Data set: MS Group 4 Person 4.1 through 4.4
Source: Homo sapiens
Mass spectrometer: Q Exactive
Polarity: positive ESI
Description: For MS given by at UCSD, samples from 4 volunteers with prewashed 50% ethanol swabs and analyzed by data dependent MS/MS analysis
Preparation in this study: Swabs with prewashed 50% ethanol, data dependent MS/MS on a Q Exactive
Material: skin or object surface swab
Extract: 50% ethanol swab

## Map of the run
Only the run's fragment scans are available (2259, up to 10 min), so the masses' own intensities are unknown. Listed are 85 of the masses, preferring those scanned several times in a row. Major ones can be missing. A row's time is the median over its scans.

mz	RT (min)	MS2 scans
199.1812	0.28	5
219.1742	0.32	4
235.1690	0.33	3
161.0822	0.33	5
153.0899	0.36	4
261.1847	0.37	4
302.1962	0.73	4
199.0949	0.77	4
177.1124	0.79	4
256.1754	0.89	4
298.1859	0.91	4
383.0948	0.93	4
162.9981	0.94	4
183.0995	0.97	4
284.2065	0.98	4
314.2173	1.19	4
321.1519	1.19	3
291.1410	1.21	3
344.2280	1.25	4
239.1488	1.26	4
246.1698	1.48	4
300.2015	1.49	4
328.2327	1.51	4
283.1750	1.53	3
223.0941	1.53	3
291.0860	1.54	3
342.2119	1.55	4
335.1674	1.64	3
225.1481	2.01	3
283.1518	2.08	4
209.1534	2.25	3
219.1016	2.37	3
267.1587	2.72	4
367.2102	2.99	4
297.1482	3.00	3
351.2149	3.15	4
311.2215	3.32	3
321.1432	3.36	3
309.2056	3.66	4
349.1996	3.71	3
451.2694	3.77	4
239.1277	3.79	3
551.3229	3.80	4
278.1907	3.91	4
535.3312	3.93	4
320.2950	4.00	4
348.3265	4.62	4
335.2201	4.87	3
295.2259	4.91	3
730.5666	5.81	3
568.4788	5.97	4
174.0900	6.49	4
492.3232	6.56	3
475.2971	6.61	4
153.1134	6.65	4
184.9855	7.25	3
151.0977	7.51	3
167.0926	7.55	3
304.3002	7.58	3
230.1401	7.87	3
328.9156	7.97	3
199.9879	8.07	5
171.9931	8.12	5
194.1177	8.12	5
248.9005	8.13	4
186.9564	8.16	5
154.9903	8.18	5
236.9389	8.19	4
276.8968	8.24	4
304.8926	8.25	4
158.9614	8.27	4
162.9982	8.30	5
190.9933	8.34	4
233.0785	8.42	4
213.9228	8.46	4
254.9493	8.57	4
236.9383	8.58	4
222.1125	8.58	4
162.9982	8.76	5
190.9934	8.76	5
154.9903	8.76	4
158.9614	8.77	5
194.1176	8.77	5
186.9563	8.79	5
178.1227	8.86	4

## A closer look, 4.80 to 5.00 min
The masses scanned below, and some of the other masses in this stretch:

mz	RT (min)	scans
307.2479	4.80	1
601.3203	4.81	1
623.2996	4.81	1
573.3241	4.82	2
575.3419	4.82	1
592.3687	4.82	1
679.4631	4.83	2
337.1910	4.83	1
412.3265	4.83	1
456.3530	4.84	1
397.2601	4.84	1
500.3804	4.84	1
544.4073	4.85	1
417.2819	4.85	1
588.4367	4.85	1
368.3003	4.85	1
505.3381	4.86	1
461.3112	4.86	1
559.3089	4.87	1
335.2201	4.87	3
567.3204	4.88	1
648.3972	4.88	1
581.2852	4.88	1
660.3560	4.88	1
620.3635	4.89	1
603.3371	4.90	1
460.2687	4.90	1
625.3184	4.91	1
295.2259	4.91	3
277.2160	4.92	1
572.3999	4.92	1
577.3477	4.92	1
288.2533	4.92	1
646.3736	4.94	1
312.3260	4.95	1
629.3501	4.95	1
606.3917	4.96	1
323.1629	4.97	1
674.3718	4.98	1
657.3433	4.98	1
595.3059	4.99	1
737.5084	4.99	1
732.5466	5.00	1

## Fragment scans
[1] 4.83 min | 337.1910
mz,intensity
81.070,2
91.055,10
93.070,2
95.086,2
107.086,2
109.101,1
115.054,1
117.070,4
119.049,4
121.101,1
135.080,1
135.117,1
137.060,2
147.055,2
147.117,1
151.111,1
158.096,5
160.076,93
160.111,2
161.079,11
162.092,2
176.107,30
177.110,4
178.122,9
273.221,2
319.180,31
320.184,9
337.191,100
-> Formula only (level 4): ion C21H25N2O2+; adduct uncertain.
Assigned peaks:
91.055: C7H7+
119.049: C8H7O+
158.096: C11H12N+ loss of C10H13NO2
160.076: C10H10NO+ loss of C11H15NO
176.107: C11H14NO+ loss of C10H11NO
178.122: C11H16NO+ loss of C10H9NO
319.180: C21H23N2O+ loss of H2O
337.191: C21H25N2O2+ (precursor)

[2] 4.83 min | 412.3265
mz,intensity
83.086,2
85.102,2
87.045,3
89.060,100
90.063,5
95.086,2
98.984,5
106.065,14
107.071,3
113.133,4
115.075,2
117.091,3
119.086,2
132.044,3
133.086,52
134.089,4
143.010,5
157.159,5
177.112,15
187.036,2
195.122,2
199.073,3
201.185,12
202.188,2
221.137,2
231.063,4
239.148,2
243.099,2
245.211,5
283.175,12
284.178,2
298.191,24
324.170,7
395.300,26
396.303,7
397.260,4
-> Ion C20H46NO7+, likely [M+NH4]+ of C20H42O7; structure open. Confidence 0.97. Likely class: Organooxygen compounds.
Possible structures for C20H42O7 [M+NH4]+ (probability):
0.38 CCCCCCCCOCCOCCOCCOCCOCCOCCO
0.04 CCCCC(CC)COCCOCCOCCOCCOCCOCCO
0.58 not listed
Assigned peaks:
89.060: C4H9O2+
157.159: C10H21O+
177.112: C8H17O4+
201.185: C12H25O2+
283.175: C12H27O7+ loss of C8H19N
395.300: C20H43O7+ loss of NH3

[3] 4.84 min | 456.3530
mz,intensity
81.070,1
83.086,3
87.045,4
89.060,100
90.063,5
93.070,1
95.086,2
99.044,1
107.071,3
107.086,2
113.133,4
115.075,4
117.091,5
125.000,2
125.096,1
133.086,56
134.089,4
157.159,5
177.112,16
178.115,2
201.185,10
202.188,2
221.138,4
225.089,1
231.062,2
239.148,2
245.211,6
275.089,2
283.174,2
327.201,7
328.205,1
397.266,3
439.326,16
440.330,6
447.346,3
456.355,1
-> Ion C22H50NO8+, likely [M+NH4]+ of C22H46O8; structure open. Confidence 0.99. Likely class: Organooxygen compounds.
Possible structures for C22H46O8 [M+NH4]+ (probability):
0.50 CCCCCCCCOCCOCCOCCOCCOCCOCCOCCO
0.07 CCCCC(CC)COCCOCCOCCOCCOCCOCCOCCO
0.43 not listed
Assigned peaks:
87.045: C4H7O2+
89.060: C4H9O2+
117.091: C6H13O2+
157.159: C10H21O+
177.112: C8H17O4+
201.185: C12H25O2+
245.211: C14H29O3+
327.201: C14H31O8+ loss of C8H19N
439.326: C22H47O8+ loss of NH3
456.355: C22H50NO8+ (precursor)

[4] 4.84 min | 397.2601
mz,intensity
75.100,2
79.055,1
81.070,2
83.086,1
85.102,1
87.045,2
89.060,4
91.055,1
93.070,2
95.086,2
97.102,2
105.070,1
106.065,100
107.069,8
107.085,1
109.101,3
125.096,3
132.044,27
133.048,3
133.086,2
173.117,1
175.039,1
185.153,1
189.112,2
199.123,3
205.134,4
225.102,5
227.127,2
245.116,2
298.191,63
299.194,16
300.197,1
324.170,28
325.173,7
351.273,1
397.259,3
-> Tentatively CCCCNC(=O)Nc1ccc(Cc2ccc(NC(=O)NCCCC)cc2)cc1 (C23H32N4O2, [M+H]+). Confidence 0.51. Likely class: Benzene and substituted derivatives.
Possible structures for C23H32N4O2 [M+H]+ (probability):
0.51 CCCCNC(=O)Nc1ccc(Cc2ccc(NC(=O)NCCCC)cc2)cc1
0.13 CC(C)CNC(=O)Nc1ccc(Cc2ccc(NC(=O)NCC(C)C)cc2)cc1
0.36 not listed
Assigned peaks:
106.065: C7H8N+
132.044: C8H6NO+
205.134: C12H17N2O+ loss of C11H16N2O
225.102: C14H13N2O+ loss of C9H20N2O
298.191: C18H24N3O+ loss of C5H9NO
324.170: C19H22N3O2+ loss of C4H11N
397.259: C23H33N4O2+ (precursor)

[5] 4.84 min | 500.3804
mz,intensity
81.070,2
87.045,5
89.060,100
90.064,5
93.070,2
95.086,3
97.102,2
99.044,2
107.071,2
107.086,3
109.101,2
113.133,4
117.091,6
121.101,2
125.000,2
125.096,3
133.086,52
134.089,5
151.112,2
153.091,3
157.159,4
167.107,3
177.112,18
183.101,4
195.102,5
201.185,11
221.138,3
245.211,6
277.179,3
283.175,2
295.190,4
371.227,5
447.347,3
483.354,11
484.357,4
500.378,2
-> Ion C24H54NO9+, likely [M+NH4]+ of C24H50O9; structure open. Confidence 0.99. Likely class: Organooxygen compounds.
Possible structures for C24H50O9 [M+NH4]+ (probability):
0.37 CCCCCCCCOCCOCCOCCOCCOCCOCCOCCOCCO
0.63 not listed
Assigned peaks:
87.045: C4H7O2+
89.060: C4H9O2+
113.133: C8H17+
117.091: C6H13O2+
157.159: C10H21O+
177.112: C8H17O4+
195.102: C11H15O3+
201.185: C12H25O2+
245.211: C14H29O3+
371.227: C16H35O9+ loss of C8H19N
483.354: C24H51O9+ loss of NH3
500.378: C24H54NO9+ (precursor)

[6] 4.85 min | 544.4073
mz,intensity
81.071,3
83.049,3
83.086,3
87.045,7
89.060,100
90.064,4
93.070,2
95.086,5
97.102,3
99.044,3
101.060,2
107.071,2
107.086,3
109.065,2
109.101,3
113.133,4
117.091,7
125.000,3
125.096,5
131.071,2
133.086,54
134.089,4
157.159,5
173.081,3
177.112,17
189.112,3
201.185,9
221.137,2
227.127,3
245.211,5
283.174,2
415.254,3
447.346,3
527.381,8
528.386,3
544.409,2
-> Tentatively CCCCCCCCOCCOCCOCCOCCOCCOCCOCCOCCOCCO (C26H54O10, [M+NH4]+). Confidence 0.63. Likely class: Organooxygen compounds.
Possible structures for C26H54O10 [M+NH4]+ (probability):
0.63 CCCCCCCCOCCOCCOCCOCCOCCOCCOCCOCCOCCO
0.04 CCCCC(CC)COCCOCCOCCOCCOCCOCCOCCOCCOCCO
0.33 not listed
Assigned peaks:
87.045: C4H7O2+
89.060: C4H9O2+
95.086: C7H11+
113.133: C8H17+
117.091: C6H13O2+
125.096: C8H13O+
157.159: C10H21O+
177.112: C8H17O4+
201.185: C12H25O2+
245.211: C14H29O3+
527.381: C26H55O10+ loss of NH3
544.409: C26H58NO10+ (precursor)

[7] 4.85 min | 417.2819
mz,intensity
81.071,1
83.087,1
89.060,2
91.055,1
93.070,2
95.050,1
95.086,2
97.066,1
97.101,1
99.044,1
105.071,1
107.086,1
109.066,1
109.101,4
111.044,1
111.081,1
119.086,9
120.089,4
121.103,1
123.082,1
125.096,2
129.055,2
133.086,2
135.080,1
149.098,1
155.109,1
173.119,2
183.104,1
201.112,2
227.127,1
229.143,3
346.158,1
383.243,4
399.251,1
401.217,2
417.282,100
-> Appears at about the same time as scan 2, and the two masses fit one molecule, C20H42O7, as [M+NH4]+ there and [M+Na]+ here. That would make the ion C20H42NaO7+.
Assigned peaks:
81.071: C6H9+
89.060: C4H9O2+
91.055: C7H7+
93.070: C7H9+
95.050: C6H7O+
95.086: C7H11+
97.101: C7H13+
99.044: C5H7O2+
107.086: C8H11+
109.101: C8H13+
111.044: C6H7O2+
111.081: C7H11O+
119.086: C9H11+
125.096: C8H13O+
129.055: C6H9O3+
135.080: C9H11O+
201.112: C10H17O4+
227.127: C12H19O4+
229.143: C12H21O4+
417.282: C20H42NaO7+ (precursor)

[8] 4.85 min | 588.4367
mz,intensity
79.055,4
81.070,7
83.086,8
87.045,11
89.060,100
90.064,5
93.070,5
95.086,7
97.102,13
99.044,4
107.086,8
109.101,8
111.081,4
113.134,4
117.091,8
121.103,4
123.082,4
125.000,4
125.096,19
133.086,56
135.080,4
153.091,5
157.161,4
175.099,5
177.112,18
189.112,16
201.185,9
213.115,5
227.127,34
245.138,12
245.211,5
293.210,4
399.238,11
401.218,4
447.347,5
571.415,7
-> Fragments with one fitting formula: 125.096 C8H13O+, 117.091 C6H13O2+, 109.101 C8H13+, 107.086 C8H11+, 97.102 C7H13+, 95.086 C7H11+, 89.060 C4H9O2+, 87.045 C4H7O2+, 83.086 C6H11+, 81.070 C6H9+. Often a marker: 89.060 (polyethylene glycol unit); isomers are possible.

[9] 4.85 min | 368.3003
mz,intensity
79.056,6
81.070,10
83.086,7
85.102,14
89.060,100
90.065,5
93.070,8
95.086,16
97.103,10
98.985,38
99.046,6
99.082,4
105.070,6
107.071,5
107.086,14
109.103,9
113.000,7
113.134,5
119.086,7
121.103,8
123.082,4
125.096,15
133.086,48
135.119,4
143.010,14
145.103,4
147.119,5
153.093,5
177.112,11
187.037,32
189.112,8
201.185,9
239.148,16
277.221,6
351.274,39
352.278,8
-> Ion C18H42NO6+, likely [M+NH4]+ of C18H38O6; structure open. Confidence 0.96. Likely class: Organooxygen compounds.
Possible structures for C18H38O6 [M+NH4]+ (probability):
0.36 3,6,9,12,15-Pentaoxatricosan-1-ol, CCCCCCCCOCCOCCOCCOCCOCCO
0.64 not listed
Assigned peaks:
81.070: C6H9+
83.086: C6H11+
85.102: C6H13+
89.060: C4H9O2+
93.070: C7H9+
95.086: C7H11+
105.070: C8H9+
107.071: C4H11O3+
107.086: C8H11+
119.086: C9H11+
125.096: C8H13O+
177.112: C8H17O4+
189.112: C9H17O4+
201.185: C12H25O2+
239.148: C10H23O6+ loss of C8H19N
351.274: C18H39O6+ loss of NH3

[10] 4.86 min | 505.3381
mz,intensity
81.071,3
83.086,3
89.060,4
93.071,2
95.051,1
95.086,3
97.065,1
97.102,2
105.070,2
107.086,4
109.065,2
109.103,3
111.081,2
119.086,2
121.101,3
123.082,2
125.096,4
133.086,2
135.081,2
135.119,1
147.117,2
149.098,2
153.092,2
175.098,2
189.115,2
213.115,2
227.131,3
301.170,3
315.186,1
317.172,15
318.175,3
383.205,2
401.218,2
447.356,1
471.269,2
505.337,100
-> Fragments with one fitting formula: 153.092 C9H13O2+, 147.117 C11H15+, 135.081 C9H11O+, 125.096 C8H13O+, 121.101 C9H13+, 119.086 C9H11+, 111.081 C7H11O+, 109.065 C7H9O+, 107.086 C8H11+, 105.070 C8H9+, 97.102 C7H13+, 97.065 C6H9O+, 95.086 C7H11+, 89.060 C4H9O2+, 83.086 C6H11+, 81.071 C6H9+. Often a marker: 89.060 (polyethylene glycol unit); isomers are possible.

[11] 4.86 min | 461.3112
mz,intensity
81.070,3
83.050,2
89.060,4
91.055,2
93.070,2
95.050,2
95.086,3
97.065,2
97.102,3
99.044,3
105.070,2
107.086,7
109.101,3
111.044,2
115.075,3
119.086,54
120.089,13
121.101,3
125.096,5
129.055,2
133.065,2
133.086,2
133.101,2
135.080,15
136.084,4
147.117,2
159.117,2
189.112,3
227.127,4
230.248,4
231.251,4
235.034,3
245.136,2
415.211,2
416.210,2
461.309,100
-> Fragments with one fitting formula: 135.080 C9H11O+, 125.096 C8H13O+, 119.086 C9H11+, 115.075 C6H11O2+, 109.101 C8H13+, 107.086 C8H11+, 95.086 C7H11+, 89.060 C4H9O2+, 81.070 C6H9+. Ranked ion formulas (unconfirmed): C25H41N4O4+ 0.13.

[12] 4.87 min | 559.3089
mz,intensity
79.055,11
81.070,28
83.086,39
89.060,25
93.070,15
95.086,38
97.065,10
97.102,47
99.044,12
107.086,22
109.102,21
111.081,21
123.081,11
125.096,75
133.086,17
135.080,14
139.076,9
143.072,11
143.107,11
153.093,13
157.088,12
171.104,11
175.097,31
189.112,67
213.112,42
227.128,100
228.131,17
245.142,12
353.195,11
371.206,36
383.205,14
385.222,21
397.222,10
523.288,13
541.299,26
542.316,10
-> Precursor loses H2O to 541.299, 2 H2O to 523.288. Fragments with one fitting formula: 135.080 C9H11O+, 125.096 C8H13O+, 123.081 C8H11O+, 111.081 C7H11O+, 109.102 C8H13+, 107.086 C8H11+, 99.044 C5H7O2+, 97.102 C7H13+, 97.065 C6H9O+, 95.086 C7H11+, 93.070 C7H9+, 89.060 C4H9O2+, 83.086 C6H11+, 81.070 C6H9+, 79.055 C6H7+. Often a marker: 89.060 (polyethylene glycol unit); isomers are possible. Ranked ion formulas (unconfirmed): C28H47O11+ 0.47.

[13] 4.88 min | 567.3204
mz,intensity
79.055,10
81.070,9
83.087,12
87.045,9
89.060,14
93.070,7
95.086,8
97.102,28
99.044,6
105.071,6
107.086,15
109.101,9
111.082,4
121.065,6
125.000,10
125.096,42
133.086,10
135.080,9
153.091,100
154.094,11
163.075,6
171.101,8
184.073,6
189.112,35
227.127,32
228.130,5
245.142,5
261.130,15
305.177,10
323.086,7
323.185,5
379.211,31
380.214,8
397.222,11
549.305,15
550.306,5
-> Fragments with one fitting formula: 135.080 C9H11O+, 125.096 C8H13O+, 121.065 C8H9O+, 109.101 C8H13+, 107.086 C8H11+, 99.044 C5H7O2+, 97.102 C7H13+, 95.086 C7H11+, 93.070 C7H9+, 89.060 C4H9O2+, 87.045 C4H7O2+, 81.070 C6H9+, 79.055 C6H7+.

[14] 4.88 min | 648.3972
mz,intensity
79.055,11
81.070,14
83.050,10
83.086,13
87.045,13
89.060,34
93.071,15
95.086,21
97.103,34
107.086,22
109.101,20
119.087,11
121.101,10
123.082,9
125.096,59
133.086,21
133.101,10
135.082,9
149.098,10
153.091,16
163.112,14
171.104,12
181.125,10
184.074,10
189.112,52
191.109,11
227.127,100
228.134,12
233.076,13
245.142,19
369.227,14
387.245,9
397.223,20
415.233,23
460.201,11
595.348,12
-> Best ion formula, uncertain: C32H58NO12+.
Assigned peaks:
79.055: C6H7+
81.070: C6H9+
83.050: C5H7O+
83.086: C6H11+
89.060: C4H9O2+
93.071: C7H9+
95.086: C7H11+
107.086: C8H11+
109.101: C8H13+
121.101: C9H13+
125.096: C8H13O+
153.091: C9H13O2+
163.112: C11H15O+
171.104: C12H13N+•
189.112: C9H17O4+
227.127: C12H19O4+
245.142: C15H19NO2+•
369.227: C20H33O6+
397.223: C21H33O7+
415.233: C21H35O8+
595.348: C32H51O10+ loss of 2 H2O + NH3

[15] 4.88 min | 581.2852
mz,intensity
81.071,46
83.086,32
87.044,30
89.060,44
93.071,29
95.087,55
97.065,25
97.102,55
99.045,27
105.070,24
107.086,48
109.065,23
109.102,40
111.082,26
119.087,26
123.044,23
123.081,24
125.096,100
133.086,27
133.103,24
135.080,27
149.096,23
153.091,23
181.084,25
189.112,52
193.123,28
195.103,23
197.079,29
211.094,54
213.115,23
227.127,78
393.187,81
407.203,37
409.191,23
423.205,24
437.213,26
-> Fragments with one fitting formula: 149.096 C10H13O+, 125.096 C8H13O+, 123.081 C8H11O+, 109.102 C8H13+, 109.065 C7H9O+, 107.086 C8H11+, 105.070 C8H9+, 97.102 C7H13+, 97.065 C6H9O+, 89.060 C4H9O2+, 87.044 C4H7O2+, 83.086 C6H11+, 81.071 C6H9+. Often a marker: 89.060 (polyethylene glycol unit); isomers are possible.

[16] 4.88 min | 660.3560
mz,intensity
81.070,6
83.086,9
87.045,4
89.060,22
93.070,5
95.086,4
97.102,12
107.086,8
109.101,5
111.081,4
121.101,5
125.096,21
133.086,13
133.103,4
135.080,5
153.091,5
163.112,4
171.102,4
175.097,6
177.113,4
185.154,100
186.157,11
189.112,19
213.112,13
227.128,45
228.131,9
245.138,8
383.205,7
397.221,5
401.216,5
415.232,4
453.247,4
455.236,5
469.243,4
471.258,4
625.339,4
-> Best ion formula, uncertain: C30H55NNaO13+. Another ion of the same compound would help confirm this. Confidence 0.85.
Assigned peaks:
81.070: C6H9+
83.086: C6H11+
89.060: C4H9O2+
93.070: C7H9+
95.086: C7H11+
97.102: C7H13+
107.086: C8H11+
109.101: C8H13+
121.101: C9H13+
125.096: C8H13O+
135.080: C9H11O+
153.091: C9H13O2+
171.102: C9H15O3+
175.097: C8H15O4+
185.154: C11H21O2+
189.112: C9H17O4+
213.112: C11H17O4+
227.128: C12H19O4+
245.138: C12H21O5+
469.243: C22H38NaO9+ loss of C8H17NO4

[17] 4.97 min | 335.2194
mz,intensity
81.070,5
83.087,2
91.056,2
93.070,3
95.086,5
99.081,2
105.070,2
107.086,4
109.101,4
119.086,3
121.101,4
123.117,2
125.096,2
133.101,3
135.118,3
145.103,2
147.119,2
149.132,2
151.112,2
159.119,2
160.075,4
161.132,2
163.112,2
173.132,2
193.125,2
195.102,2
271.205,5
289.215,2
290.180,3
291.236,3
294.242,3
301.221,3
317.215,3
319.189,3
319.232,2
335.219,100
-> Ion C18H32NaO4+, likely [M+Na]+ of C18H32O4; structure open. This scan alone may not settle the call. Confidence 0.74.
Assigned peaks:
81.070: C6H9+
93.070: C7H9+
95.086: C7H11+
99.081: C6H11O+
105.070: C8H9+
107.086: C8H11+
109.101: C8H13+
119.086: C9H11+
121.101: C9H13+
123.117: C9H15+
125.096: C8H13O+
149.132: C11H17+ loss of C7H15NaO4
151.112: C10H15O+ loss of C8H17NaO3
161.132: C12H17+
163.112: C11H15O+
173.132: C13H17+
195.102: C11H15O3+
289.215: C17H30NaO2+ loss of CH2O2
319.189: C17H28NaO4+ loss of CH4
335.219: C18H32NaO4+ (precursor)

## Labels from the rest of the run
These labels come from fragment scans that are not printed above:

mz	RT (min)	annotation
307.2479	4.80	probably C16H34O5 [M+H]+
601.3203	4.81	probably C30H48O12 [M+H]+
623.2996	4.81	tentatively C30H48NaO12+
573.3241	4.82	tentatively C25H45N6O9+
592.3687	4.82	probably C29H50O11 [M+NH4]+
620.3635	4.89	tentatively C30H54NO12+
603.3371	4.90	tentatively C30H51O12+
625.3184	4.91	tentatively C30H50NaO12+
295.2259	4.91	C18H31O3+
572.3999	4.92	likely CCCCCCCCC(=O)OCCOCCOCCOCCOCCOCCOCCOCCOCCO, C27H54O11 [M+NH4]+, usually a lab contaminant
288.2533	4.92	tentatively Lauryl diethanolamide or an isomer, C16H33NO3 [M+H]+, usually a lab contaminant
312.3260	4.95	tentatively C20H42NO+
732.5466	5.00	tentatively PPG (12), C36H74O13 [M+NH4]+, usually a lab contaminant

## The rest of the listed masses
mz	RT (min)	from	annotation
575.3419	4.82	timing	probably [M+H]+ of the molecule that gives 592.3687 (C29H50O11)
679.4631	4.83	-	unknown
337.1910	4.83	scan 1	C21H25N2O2+
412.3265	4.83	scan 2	probably C20H42O7 [M+NH4]+, in a PEG-type series, so probably a contaminant
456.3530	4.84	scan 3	probably C22H46O8 [M+NH4]+, in a PEG-type series, so probably a contaminant
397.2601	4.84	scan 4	tentatively CCCCNC(=O)Nc1ccc(Cc2ccc(NC(=O)NCCCC)cc2)cc1, C23H32N4O2 [M+H]+, usually a lab contaminant
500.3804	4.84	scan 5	probably C24H50O9 [M+NH4]+, in a PEG-type series, so probably a contaminant
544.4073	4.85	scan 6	tentatively CCCCCCCCOCCOCCOCCOCCOCCOCCOCCOCCOCCO, C26H54O10 [M+NH4]+, usually a lab contaminant
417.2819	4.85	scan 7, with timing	probably [M+Na]+ of the molecule that gives 412.3265 (C20H42O7), in a PEG-type series, so probably a contaminant
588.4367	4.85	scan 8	unknown
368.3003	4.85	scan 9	probably C18H38O6 [M+NH4]+, in a PEG-type series, so probably a contaminant
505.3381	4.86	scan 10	unknown
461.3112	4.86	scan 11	unknown
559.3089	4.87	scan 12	unknown
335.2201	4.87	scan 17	probably C18H32O4 [M+Na]+
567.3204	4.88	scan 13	unknown
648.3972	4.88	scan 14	tentatively C32H58NO12+
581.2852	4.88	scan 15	unknown
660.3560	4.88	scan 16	tentatively C30H55NNaO13+
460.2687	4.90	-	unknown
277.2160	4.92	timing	probably [M+H-2H2O]+ of the molecule that gives 335.2201 (C18H32O4)
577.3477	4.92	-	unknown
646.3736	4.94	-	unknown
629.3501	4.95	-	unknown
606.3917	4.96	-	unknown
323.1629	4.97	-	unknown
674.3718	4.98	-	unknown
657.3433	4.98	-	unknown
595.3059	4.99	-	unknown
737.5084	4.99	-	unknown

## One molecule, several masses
- At 4.82 min, 2 masses probably come from one molecule, C29H50O11: 592.3687 [M+NH4]+ and 575.3419 [M+H]+.
- At 4.83 min, 2 masses probably come from one molecule, C20H42O7, in a PEG-type series, so probably a contaminant: 412.3265 [M+NH4]+ and 417.2819 [M+Na]+.
- At 4.87 min, 2 masses probably come from one molecule, C18H32O4: 335.2201 [M+Na]+ and 277.2160 [M+H-2H2O]+.